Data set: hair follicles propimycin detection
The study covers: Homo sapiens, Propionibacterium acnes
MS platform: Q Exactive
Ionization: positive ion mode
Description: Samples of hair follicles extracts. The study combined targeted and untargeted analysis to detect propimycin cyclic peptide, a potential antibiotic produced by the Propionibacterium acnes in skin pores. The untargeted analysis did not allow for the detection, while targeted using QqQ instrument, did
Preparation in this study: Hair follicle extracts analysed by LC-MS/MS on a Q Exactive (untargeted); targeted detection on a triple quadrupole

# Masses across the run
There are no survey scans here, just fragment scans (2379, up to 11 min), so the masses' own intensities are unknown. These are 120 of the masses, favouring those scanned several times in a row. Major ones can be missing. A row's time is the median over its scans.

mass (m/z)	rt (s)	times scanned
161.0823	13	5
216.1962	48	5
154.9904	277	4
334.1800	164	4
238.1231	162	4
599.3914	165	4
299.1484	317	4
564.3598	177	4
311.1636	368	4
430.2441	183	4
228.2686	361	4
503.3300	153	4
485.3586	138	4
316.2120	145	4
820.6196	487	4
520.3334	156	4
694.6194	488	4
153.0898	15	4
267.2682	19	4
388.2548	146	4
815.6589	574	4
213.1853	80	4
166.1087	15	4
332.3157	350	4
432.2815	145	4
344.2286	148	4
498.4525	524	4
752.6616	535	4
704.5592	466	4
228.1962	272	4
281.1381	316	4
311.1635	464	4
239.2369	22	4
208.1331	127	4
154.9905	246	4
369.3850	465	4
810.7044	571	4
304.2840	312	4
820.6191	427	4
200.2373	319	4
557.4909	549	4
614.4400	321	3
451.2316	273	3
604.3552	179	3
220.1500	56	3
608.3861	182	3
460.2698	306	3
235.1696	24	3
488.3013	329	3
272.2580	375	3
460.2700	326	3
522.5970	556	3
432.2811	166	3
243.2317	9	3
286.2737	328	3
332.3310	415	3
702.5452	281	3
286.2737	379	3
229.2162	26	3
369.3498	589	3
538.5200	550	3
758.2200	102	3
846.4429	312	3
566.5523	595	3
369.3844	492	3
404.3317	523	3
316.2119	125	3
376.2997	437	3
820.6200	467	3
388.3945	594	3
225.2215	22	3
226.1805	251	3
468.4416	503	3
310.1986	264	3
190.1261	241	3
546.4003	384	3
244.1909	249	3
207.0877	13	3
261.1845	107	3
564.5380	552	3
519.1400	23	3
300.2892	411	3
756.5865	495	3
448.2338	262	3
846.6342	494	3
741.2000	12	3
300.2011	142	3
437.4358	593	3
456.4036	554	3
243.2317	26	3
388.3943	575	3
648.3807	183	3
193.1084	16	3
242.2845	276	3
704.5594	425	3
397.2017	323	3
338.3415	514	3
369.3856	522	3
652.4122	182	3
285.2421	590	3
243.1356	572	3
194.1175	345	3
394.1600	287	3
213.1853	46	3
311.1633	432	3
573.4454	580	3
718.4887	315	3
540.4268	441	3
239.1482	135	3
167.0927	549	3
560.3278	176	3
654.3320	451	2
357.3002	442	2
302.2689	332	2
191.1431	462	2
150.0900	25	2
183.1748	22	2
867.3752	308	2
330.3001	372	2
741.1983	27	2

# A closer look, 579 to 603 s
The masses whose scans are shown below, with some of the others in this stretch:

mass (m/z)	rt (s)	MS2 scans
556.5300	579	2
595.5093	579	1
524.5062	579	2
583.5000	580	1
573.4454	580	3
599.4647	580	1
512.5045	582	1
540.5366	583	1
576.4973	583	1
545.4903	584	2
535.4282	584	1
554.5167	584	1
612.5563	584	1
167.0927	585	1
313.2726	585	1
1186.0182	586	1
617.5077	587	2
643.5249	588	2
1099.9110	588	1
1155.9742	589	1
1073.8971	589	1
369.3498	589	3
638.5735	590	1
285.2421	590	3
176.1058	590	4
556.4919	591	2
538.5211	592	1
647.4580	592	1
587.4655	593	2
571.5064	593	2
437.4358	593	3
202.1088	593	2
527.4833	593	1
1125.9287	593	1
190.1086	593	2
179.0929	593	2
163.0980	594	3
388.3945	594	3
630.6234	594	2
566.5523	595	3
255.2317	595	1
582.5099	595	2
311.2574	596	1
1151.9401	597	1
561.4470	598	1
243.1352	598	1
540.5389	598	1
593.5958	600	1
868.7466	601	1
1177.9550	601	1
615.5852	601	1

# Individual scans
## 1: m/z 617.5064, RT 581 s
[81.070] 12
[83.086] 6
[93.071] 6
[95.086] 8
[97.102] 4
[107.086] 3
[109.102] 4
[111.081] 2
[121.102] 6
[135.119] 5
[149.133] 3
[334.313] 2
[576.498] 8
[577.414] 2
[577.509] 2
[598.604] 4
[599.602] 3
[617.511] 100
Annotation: By mass alone: 149.133 C11H17+, 121.102 C9H13+, 111.081 C7H11O+, 109.102 C8H13+, 107.086 C8H11+, 97.102 C7H13+, 95.086 C7H11+, 93.071 C7H9+, 83.086 C6H11+, 81.070 C6H9+.

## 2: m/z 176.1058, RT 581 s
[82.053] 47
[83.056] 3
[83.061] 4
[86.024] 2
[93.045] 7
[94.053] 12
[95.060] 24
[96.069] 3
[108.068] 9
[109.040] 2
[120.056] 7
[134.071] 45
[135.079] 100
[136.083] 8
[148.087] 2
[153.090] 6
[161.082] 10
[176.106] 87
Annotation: Ion formula probably C11H14NO+. This spectrum alone may not be enough to confirm it.

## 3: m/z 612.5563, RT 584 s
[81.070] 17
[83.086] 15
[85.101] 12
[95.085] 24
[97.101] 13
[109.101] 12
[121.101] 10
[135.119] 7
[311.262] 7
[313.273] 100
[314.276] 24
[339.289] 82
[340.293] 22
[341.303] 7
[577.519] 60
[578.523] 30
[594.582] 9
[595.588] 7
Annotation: [M+NH4]+ of DG 16:0_18:1, C37H70O5 (rule-based lipid annotation).
Peaks:
  577.519: C37H69O4+ loss of H2O + NH3
  341.303: C21H41O3+
  339.289: C21H39O3+
  313.273: C19H37O3+
  121.101: C9H13+
  109.101: C8H13+
  97.101: C7H13+
  95.085: C7H11+
  85.101: C6H13+
  83.086: C6H11+
  81.070: C6H9+

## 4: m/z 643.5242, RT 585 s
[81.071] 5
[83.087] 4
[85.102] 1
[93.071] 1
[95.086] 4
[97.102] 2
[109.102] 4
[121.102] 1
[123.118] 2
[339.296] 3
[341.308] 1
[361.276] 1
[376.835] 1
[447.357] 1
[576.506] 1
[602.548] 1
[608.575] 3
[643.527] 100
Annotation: C39H72NaO5+; most likely C39H72O5 as [M+Na]+. No structure assigned.
Peaks:
  643.527: precursor
  361.276: C23H37O3+
  121.102: C9H13+
  109.102: C8H13+
  97.102: C7H13+
  95.086: C7H11+
  93.071: C7H9+
  85.102: C6H13+
  83.087: C6H11+
  81.071: C6H9+

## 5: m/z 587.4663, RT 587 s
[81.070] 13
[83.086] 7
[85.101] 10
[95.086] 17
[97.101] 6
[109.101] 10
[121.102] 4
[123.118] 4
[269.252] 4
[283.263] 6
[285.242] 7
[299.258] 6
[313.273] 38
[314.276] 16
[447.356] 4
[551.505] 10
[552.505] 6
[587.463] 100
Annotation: Ion formula probably C35H64NaO5+.
Peaks:
  587.463: precursor
  313.273: C19H37O3+
  299.258: C18H35O3+
  285.242: C17H33O3+
  283.263: C18H35O2+
  109.101: C8H13+
  97.101: C7H13+
  95.086: C7H11+
  85.101: C6H13+
  83.086: C6H11+
  81.070: C6H9+

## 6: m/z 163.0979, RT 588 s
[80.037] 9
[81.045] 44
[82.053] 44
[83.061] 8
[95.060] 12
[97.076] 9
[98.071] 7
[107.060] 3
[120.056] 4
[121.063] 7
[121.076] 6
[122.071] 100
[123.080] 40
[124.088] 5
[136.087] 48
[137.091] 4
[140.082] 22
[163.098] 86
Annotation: Composition C8H11N4+; not identified further.
Peaks:
  163.098: precursor
  136.087: C7H10N3+ loss of HCN
  123.080: C6H9N3+•
  122.071: C6H8N3+ loss of C2H3N
  121.076: C7H9N2+ loss of CH2N2
  120.056: C6H6N3+ loss of C2H5N
  98.071: C4H8N3+ loss of C4H3N
  97.076: C5H9N2+ loss of C3H2N2
  95.060: C5H7N2+ loss of C3H4N2
  83.061: C4H7N2+ loss of C4H4N2
  81.045: C4H5N2+ loss of C4H6N2

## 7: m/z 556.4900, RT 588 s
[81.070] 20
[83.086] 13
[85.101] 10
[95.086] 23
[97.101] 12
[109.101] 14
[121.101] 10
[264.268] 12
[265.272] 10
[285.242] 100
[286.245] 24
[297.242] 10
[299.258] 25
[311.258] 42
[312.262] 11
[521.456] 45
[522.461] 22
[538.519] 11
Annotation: C33H66NO5+; most likely C33H62O5 as [M+NH4]+. No structure assigned.
Peaks:
  521.456: C33H61O4+ loss of H2O + NH3
  311.258: C19H35O3+
  299.258: C18H35O3+
  297.242: C18H33O3+
  285.242: C17H33O3+
  264.268: C18H34N+
  121.101: C9H13+
  109.101: C8H13+
  97.101: C7H13+
  95.086: C7H11+
  85.101: C6H13+
  83.086: C6H11+
  81.070: C6H9+

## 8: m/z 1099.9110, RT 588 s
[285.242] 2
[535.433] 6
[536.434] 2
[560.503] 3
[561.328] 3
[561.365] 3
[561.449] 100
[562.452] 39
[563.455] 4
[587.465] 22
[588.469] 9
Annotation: Comes out with scan 7, and the two masses fit one molecule, C33H62O5, as [M+NH4]+ there and [2M+Na]+ here. So this ion is probably C66H124NaO10+.

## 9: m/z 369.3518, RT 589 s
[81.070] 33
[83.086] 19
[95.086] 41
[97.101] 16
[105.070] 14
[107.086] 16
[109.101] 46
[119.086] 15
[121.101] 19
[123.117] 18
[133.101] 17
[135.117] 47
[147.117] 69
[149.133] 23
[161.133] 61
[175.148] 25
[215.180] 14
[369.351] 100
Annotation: Composition C27H45+; not identified further.
Peaks:
  369.351: precursor
  215.180: C16H23+ loss of C11H22
  175.148: C13H19+ loss of C14H26
  161.133: C12H17+
  149.133: C11H17+
  147.117: C11H15+
  135.117: C10H15+
  133.101: C10H13+
  123.117: C9H15+
  121.101: C9H13+
  119.086: C9H11+
  109.101: C8H13+
  107.086: C8H11+
  105.070: C8H9+
  97.101: C7H13+
  95.086: C7H11+
  83.086: C6H11+
  81.070: C6H9+

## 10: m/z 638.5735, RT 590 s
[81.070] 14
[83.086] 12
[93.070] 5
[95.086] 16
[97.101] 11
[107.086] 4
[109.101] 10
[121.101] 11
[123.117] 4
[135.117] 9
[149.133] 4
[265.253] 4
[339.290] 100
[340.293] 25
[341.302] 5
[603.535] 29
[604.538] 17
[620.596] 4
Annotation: Appears at about the same time as scan 4, and the two masses fit one molecule, C39H72O5, as [M+Na]+ there and [M+NH4]+ here. The fragments point to diacylglycerol: DG 18:1_18:1, C39H72O5, [M+NH4]+. Chain lengths come from the fragments; sn-positions and double-bond positions are open.
Peaks:
  604.538: C39H72O4+•
  603.535: C39H71O4+ loss of H2O + NH3
  339.290: C21H39O3+
  149.133: C11H17+
  135.117: C10H15+
  121.101: C9H13+
  109.101: C8H13+
  107.086: C8H11+
  97.101: C7H13+
  95.086: C7H11+
  93.070: C7H9+
  83.086: C6H11+
  81.070: C6H9+

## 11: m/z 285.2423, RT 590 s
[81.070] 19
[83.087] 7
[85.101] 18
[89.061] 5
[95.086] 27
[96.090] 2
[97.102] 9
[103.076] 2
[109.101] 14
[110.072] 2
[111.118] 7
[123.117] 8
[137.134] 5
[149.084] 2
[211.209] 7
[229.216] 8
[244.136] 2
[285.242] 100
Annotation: A weak lead: MG 14:0, C17H34O4, [M+H-H2O]+.
Peaks:
  285.242: precursor
  229.216: C14H29O2+ loss of C3H4O
  123.117: C9H15+ loss of C8H18O3
  111.118: C8H15+ loss of C9H18O3
  109.101: C8H13+ loss of C9H20O3
  103.076: C5H11O2+ loss of C12H22O
  97.102: C7H13+ loss of C10H20O3
  95.086: C7H11+ loss of C10H22O3
  85.101: C6H13+
  83.087: C6H11+
  81.070: C6H9+

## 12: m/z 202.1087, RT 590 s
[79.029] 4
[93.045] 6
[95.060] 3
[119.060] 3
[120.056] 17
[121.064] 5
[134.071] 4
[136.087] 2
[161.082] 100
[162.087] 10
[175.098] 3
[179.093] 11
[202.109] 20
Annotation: Composition C10H12N5+; not identified further.
Peaks:
  202.109: precursor
  161.082: C8H9N4+ loss of C2H3N
  134.071: C7H8N3+ loss of C3H4N2
  120.056: C6H6N3+ loss of C4H6N2
  93.045: C5H5N2+ loss of C5H7N3
  79.029: C4H3N2+ loss of C6H9N3

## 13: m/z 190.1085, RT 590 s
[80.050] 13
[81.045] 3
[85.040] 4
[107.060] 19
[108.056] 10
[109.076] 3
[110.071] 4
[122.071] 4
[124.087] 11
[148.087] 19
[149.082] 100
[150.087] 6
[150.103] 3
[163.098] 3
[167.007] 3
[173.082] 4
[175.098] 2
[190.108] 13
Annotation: Composition C9H12N5+; not identified further.
Peaks:
  190.108: precursor
  173.082: C9H9N4+ loss of NH3
  149.082: C7H9N4+ loss of C2H3N
  148.087: C8H10N3+ loss of CH2N2
  124.087: C6H10N3+ loss of C3H2N2
  122.071: C6H8N3+ loss of C3H4N2
  108.056: C5H6N3+ loss of C4H6N2
  107.060: C6H7N2+ loss of C3H5N3
  80.050: C5H6N+ loss of C4H6N4

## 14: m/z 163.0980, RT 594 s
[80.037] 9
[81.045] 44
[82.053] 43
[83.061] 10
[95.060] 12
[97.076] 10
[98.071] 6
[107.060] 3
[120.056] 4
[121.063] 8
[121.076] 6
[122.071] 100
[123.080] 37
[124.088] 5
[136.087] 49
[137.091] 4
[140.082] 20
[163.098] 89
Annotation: Composition C8H11N4+; not identified further.
Peaks:
  163.098: precursor
  136.087: C7H10N3+ loss of HCN
  123.080: C6H9N3+•
  122.071: C6H8N3+ loss of C2H3N
  121.076: C7H9N2+ loss of CH2N2
  98.071: C4H8N3+ loss of C4H3N
  97.076: C5H9N2+ loss of C3H2N2
  95.060: C5H7N2+ loss of C3H4N2
  83.061: C4H7N2+ loss of C4H4N2
  81.045: C4H5N2+ loss of C4H6N2

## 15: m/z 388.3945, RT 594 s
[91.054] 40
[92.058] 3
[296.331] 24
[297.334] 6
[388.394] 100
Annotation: N-Benzyldimethylstearyl ammonium, CCCCCCCCCCCCCCCCCC[N+](C)(C)Cc1ccccc1 or a close isomer (C27H50N, [M]+).
Peaks:
  388.394: precursor
  296.331: C20H42N+ loss of C7H8
  91.054: C7H7+

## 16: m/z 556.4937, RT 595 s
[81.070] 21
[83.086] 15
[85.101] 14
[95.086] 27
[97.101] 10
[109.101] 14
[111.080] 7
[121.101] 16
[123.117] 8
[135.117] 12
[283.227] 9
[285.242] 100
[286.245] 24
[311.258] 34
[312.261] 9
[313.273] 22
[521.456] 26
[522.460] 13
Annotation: Lipid: DG 14:0_16:1 (C33H62O5, [M+NH4]+). Chain lengths come from the fragments; sn-positions and double-bond positions are open.
Peaks:
  521.456: C33H61O4+ loss of H2O + NH3
  313.273: C19H37O3+
  311.258: C19H35O3+
  285.242: C17H33O3+
  283.227: C17H31O3+
  135.117: C10H15+
  123.117: C9H15+
  121.101: C9H13+
  111.080: C7H11O+
  109.101: C8H13+
  97.101: C7H13+
  95.086: C7H11+
  85.101: C6H13+
  83.086: C6H11+
  81.070: C6H9+

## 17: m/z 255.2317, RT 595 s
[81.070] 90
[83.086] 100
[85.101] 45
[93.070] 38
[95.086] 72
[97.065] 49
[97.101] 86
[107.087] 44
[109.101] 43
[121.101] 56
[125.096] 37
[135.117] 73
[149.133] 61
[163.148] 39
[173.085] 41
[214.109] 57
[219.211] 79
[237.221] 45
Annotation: Composition C16H31O2+; not identified further. Likely class: Fatty Acyls.
Peaks:
  237.221: C16H29O+ loss of H2O
  219.211: C16H27+ loss of 2 H2O
  135.117: C10H15+
  125.096: C8H13O+ loss of C8H18O
  121.101: C9H13+
  109.101: C8H13+ loss of C8H18O2
  107.087: C8H11+
  97.101: C7H13+ loss of C9H18O2
  97.065: C6H9O+ loss of C10H22O
  95.086: C7H11+ loss of C9H20O2
  93.070: C7H9+
  85.101: C6H13+ loss of C10H18O2
  83.086: C6H11+ loss of C10H20O2
  81.070: C6H9+ loss of C10H22O2

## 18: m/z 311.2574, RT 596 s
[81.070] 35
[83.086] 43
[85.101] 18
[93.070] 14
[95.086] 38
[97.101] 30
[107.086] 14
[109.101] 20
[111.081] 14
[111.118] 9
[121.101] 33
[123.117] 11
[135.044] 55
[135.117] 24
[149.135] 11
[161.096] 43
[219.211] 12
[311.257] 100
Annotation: Composition C19H35O3+; not identified further. May be an in-source fragment.
Peaks:
  311.257: precursor
  219.211: C16H27+ loss of C3H8O3
  161.096: C11H13O+
  135.117: C10H15+ loss of C9H20O3
  123.117: C9H15+ loss of C10H20O3
  121.101: C9H13+ loss of C10H22O3
  111.118: C8H15+
  111.081: C7H11O+
  109.101: C8H13+
  107.086: C8H11+
  97.101: C7H13+
  95.086: C7H11+
  93.070: C7H9+
  85.101: C6H13+
  83.086: C6H11+
  81.070: C6H9+

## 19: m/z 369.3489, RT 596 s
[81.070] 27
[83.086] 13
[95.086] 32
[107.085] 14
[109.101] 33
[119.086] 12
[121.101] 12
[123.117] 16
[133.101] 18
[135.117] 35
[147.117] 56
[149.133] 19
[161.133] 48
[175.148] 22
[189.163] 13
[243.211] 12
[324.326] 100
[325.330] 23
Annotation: Precursor loses CH3NO to 324.326. By mass alone: 161.133 C12H17+, 149.133 C11H17+, 147.117 C11H15+, 135.117 C10H15+, 133.101 C10H13+, 123.117 C9H15+, 121.101 C9H13+, 119.086 C9H11+, 109.101 C8H13+, 107.085 C8H11+, 95.086 C7H11+, 83.086 C6H11+, 81.070 C6H9+. Candidate ion formulas, none certain: C22H45N2O2+, score 0.20.

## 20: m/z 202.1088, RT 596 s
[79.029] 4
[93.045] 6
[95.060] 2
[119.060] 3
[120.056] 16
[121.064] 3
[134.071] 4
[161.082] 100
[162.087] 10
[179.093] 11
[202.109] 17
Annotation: Composition C10H12N5+; not identified further.
Peaks:
  202.109: precursor
  161.082: C8H9N4+ loss of C2H3N
  134.071: C7H8N3+ loss of C3H4N2
  120.056: C6H6N3+ loss of C4H6N2
  93.045: C5H5N2+ loss of C5H7N3
  79.029: C4H3N2+ loss of C6H9N3

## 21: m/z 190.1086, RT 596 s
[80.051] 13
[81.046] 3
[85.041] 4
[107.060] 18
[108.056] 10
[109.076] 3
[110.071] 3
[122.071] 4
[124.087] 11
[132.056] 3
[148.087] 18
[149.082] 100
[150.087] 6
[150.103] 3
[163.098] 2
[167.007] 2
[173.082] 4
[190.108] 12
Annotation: Composition C9H12N5+; not identified further.
Peaks:
  190.108: precursor
  173.082: C9H9N4+ loss of NH3
  149.082: C7H9N4+ loss of C2H3N
  148.087: C8H10N3+ loss of CH2N2
  124.087: C6H10N3+ loss of C3H2N2
  122.071: C6H8N3+ loss of C3H4N2
  108.056: C5H6N3+ loss of C4H6N2
  107.060: C6H7N2+ loss of C3H5N3
  80.051: C5H6N+ loss of C4H6N4

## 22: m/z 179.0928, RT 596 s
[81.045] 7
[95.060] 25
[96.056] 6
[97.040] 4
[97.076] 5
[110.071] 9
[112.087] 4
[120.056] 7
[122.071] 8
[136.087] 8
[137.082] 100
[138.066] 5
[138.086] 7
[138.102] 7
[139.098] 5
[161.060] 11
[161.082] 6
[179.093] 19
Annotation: Composition C8H11N4O+; not identified further.
Peaks:
  179.093: precursor
  161.082: C8H9N4+ loss of H2O
  138.066: C6H8N3O+ loss of C2H3N
  137.082: C6H9N4+ loss of C2H2O
  136.087: C7H10N3+ loss of HNCO
  122.071: C6H8N3+ loss of C2H3NO
  120.056: C6H6N3+ loss of C2H5NO
  110.071: C5H8N3+ loss of C3H3NO
  97.076: C5H9N2+ loss of C3H2N2O
  97.040: C4H5N2O+ loss of C4H6N2
  96.056: C4H6N3+ loss of C4H5NO
  95.060: C5H7N2+ loss of C3H4N2O
  81.045: C4H5N2+ loss of C4H6N2O

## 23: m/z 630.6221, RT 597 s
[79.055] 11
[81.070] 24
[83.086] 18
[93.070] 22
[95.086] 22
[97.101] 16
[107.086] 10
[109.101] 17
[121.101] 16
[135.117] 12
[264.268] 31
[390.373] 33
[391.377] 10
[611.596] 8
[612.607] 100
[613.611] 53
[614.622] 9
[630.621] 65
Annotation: Cer 18:1;O2/24:1, C42H81NO3, [M+H-H2O]+; ceramide by its class-specific fragments.
Peaks:
  630.621: precursor
  612.607: C42H78NO+ loss of H2O
  390.373: C26H48NO+
  264.268: C18H34N+
  135.117: C10H15+
  121.101: C9H13+
  109.101: C8H13+
  107.086: C8H11+
  97.101: C7H13+
  95.086: C7H11+
  93.070: C7H9+
  83.086: C6H11+
  81.070: C6H9+
  79.055: C6H7+

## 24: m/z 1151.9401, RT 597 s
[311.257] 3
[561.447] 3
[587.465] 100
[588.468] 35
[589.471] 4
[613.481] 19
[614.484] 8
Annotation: Composition C70H128NaO10+; not identified further. This ion alone may not settle the call. Much of the strong signal is not assigned to this ion.

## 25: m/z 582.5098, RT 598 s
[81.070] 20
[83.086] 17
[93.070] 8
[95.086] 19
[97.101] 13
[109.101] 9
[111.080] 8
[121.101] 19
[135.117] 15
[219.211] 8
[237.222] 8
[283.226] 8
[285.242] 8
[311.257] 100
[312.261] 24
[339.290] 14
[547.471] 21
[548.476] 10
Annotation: Fragments are those of a diacylglycerol. Mass fits DG 16:1_16:1, C35H64O5, as [M+NH4]+. Double-bond positions are not determined.
Peaks:
  547.471: C35H63O4+ loss of H2O + NH3
  339.290: C21H39O3+
  311.257: C19H35O3+
  285.242: C17H33O3+
  283.226: C17H31O3+
  237.222: C16H29O+
  219.211: C16H27+
  135.117: C10H15+
  121.101: C9H13+
  111.080: C7H11O+
  109.101: C8H13+
  97.101: C7H13+
  95.086: C7H11+
  93.070: C7H9+
  83.086: C6H11+
  81.070: C6H9+

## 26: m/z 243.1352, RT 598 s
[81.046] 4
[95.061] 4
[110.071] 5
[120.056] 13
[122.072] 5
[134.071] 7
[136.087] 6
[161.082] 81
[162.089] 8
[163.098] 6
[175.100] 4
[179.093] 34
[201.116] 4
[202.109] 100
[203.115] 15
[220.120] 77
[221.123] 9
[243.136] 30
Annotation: Composition C12H15N6+; not identified further. This ion alone may not settle the call.
Peaks:
  243.136: precursor
  202.109: C10H12N5+ loss of C2H3N
  163.098: C8H11N4+ loss of C4H4N2
  161.082: C8H9N4+ loss of C4H6N2
  136.087: C7H10N3+ loss of C5H5N3
  134.071: C7H8N3+ loss of C5H7N3
  122.072: C6H8N3+ loss of C6H7N3
  120.056: C6H6N3+ loss of C6H9N3
  110.071: C5H8N3+ loss of C7H7N3
  95.061: C5H7N2+ loss of C7H8N4
  81.046: C4H5N2+ loss of C8H10N4

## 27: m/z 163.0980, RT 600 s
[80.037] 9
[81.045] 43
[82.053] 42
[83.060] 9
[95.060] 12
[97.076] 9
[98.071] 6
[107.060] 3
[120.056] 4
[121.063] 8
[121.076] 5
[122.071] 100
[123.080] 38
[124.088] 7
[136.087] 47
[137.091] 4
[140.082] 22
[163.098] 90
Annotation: Composition C8H11N4+; not identified further.
Peaks:
  163.098: precursor
  136.087: C7H10N3+ loss of HCN
  124.088: C6H10N3+ loss of C2HN
  123.080: C6H9N3+•
  122.071: C6H8N3+ loss of C2H3N
  121.076: C7H9N2+ loss of CH2N2
  98.071: C4H8N3+ loss of C4H3N
  97.076: C5H9N2+ loss of C3H2N2
  95.060: C5H7N2+ loss of C3H4N2
  83.060: C4H7N2+ loss of C4H4N2
  81.045: C4H5N2+ loss of C4H6N2

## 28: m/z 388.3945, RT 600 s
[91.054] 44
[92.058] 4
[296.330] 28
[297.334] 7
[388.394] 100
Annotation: N-Benzyldimethylstearyl ammonium, CCCCCCCCCCCCCCCCCC[N+](C)(C)Cc1ccccc1 or a close isomer (C27H50N, [M]+). Likely class: Benzene and substituted derivatives.
Peaks:
  388.394: precursor
  296.330: C20H42N+ loss of C7H8
  91.054: C7H7+

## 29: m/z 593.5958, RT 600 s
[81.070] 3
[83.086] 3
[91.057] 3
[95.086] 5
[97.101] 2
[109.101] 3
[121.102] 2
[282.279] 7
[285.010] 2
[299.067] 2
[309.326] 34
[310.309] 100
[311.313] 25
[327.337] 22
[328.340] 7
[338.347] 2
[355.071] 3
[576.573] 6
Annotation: [M+H]+ of C38H76N2O2; probably CCCCCCCCCCCCCCCCCC(=O)NCCNC(=O)CCCCCCCCCCCCCCCCC or a near isomer. Likely class: Fatty Acyls.
Peaks:
  576.573: C38H74NO2+ loss of NH3
  327.337: C20H43N2O+
  310.309: C20H40NO+
  309.326: C20H41N2+
  282.279: C18H36NO+
  95.086: C7H11+

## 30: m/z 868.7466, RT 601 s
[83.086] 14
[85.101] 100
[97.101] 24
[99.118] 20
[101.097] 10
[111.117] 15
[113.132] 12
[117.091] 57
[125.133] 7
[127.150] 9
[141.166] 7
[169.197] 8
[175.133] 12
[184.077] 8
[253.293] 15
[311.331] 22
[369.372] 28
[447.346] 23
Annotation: C48H102NO11+; most likely C48H98O11 as [M+NH4]+. No structure assigned.
Possible structures for C48H98O11 [M+NH4]+ (probability):
  18% CCCCCCCCCCCCCCCCCCOCC(C)OCC(C)OCC(C)OCC(C)OCC(C)OCC(C)OCC(C)OCC(C)OCC(C)OCC(C)O (in silico)
  82% other
Peaks:
  447.346: C28H47O4+
  369.372: C24H49O2+
  311.331: C21H43O+
  184.077: C12H10NO+
  175.133: C9H19O3+
  125.133: C9H17+
  117.091: C6H13O2+
  113.132: C8H17+
  111.117: C8H15+
  101.097: C6H13O+
  99.118: C7H15+
  97.101: C7H13+
  85.101: C6H13+
  83.086: C6H11+

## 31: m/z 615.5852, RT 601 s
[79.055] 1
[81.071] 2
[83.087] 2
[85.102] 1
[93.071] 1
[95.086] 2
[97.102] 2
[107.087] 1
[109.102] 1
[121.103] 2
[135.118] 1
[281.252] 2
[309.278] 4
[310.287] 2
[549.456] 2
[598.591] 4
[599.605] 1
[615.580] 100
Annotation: By mass alone: 109.102 C8H13+, 97.102 C7H13+, 95.086 C7H11+, 93.071 C7H9+, 85.102 C6H13+, 83.087 C6H11+, 81.071 C6H9+, 79.055 C6H7+.

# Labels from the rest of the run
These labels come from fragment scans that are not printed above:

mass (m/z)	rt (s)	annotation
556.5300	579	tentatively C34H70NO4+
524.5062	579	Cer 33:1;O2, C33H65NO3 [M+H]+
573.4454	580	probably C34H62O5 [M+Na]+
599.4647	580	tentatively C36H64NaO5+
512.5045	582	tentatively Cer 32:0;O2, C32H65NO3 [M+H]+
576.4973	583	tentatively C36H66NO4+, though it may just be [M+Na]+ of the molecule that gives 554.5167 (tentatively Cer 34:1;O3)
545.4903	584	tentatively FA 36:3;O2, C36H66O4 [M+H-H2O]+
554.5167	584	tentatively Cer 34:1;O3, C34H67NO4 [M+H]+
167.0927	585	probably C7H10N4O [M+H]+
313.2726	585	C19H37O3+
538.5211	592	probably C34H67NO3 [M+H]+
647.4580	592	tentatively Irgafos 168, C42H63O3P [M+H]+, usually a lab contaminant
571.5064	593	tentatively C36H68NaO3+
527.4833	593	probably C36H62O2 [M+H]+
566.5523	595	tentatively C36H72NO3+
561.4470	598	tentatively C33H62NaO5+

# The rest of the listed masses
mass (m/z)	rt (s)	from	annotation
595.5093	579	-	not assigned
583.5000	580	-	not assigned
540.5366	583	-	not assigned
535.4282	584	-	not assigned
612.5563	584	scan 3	DG 16:0_18:1, C37H70O5 [M+NH4]+
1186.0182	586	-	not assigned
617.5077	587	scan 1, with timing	probably [M+Na]+ of the molecule that gives 612.5563 (DG 16:0_18:1)
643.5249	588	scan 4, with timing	probably [M+Na]+ of the molecule that gives 638.5735 (DG 18:1_18:1)
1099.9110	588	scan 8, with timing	probably [2M+Na]+ of the molecule that gives 556.4919 (DG 14:0_16:1)
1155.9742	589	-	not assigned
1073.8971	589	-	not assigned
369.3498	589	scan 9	C27H45+
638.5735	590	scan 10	DG 18:1_18:1, C39H72O5 [M+NH4]+
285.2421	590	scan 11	tentatively MG 14:0, C17H34O4 [M+H-H2O]+
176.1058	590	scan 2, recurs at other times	tentatively C11H14NO+ (perhaps background, or a peak's tail)
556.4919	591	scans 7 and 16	DG 14:0_16:1, C33H62O5 [M+NH4]+
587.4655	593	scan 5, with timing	probably [M+Na]+ of the molecule that gives 582.5099 (DG 16:1_16:1)
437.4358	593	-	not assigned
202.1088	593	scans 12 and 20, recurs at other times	C10H12N5+ (perhaps background, or a peak's tail)
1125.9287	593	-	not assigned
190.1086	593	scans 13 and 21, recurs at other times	C9H12N5+ (perhaps background, or a peak's tail)
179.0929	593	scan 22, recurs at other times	C8H11N4O+ (perhaps background, or a peak's tail)
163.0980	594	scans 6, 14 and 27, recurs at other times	C8H11N4+ (perhaps background, or a peak's tail)
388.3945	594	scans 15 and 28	N-Benzyldimethylstearyl ammonium or an isomer, C27H50N [M]+, usually a lab contaminant
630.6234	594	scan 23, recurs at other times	Cer 18:1;O2/24:1, C42H81NO3 [M+H-H2O]+ (perhaps background, or a peak's tail)
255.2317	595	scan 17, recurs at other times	C16H31O2+ (perhaps background, or a peak's tail)
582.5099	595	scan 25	DG 16:1_16:1, C35H64O5 [M+NH4]+
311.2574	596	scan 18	C19H35O3+
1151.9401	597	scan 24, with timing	probably [2M+Na]+ of the molecule that gives 582.5099 (DG 16:1_16:1)
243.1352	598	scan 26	probably C12H15N6+
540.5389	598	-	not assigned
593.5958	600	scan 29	likely CCCCCCCCCCCCCCCCCC(=O)NCCNC(=O)CCCCCCCCCCCCCCCCC or an isomer, C38H76N2O2 [M+H]+, usually a lab contaminant
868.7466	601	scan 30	probably C48H98O11 [M+NH4]+
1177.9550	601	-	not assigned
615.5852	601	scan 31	not assigned

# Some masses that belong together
- At 584 s, 2 masses probably come from one molecule, DG 16:0_18:1 (C37H70O5): 612.5563 [M+NH4]+ and 617.5077 [M+Na]+.
- At 590 s, 2 masses probably come from one molecule, DG 18:1_18:1 (C39H72O5): 638.5735 [M+NH4]+ and 643.5249 [M+Na]+.
- At 591 s, 2 masses probably come from one molecule, DG 14:0_16:1 (C33H62O5): 556.4919 [M+NH4]+ and 1099.9110 [2M+Na]+.
- At 595 s, 3 masses probably come from one molecule, DG 16:1_16:1 (C35H64O5): 582.5099 [M+NH4]+, 587.4655 [M+Na]+ and 1151.9401 [2M+Na]+.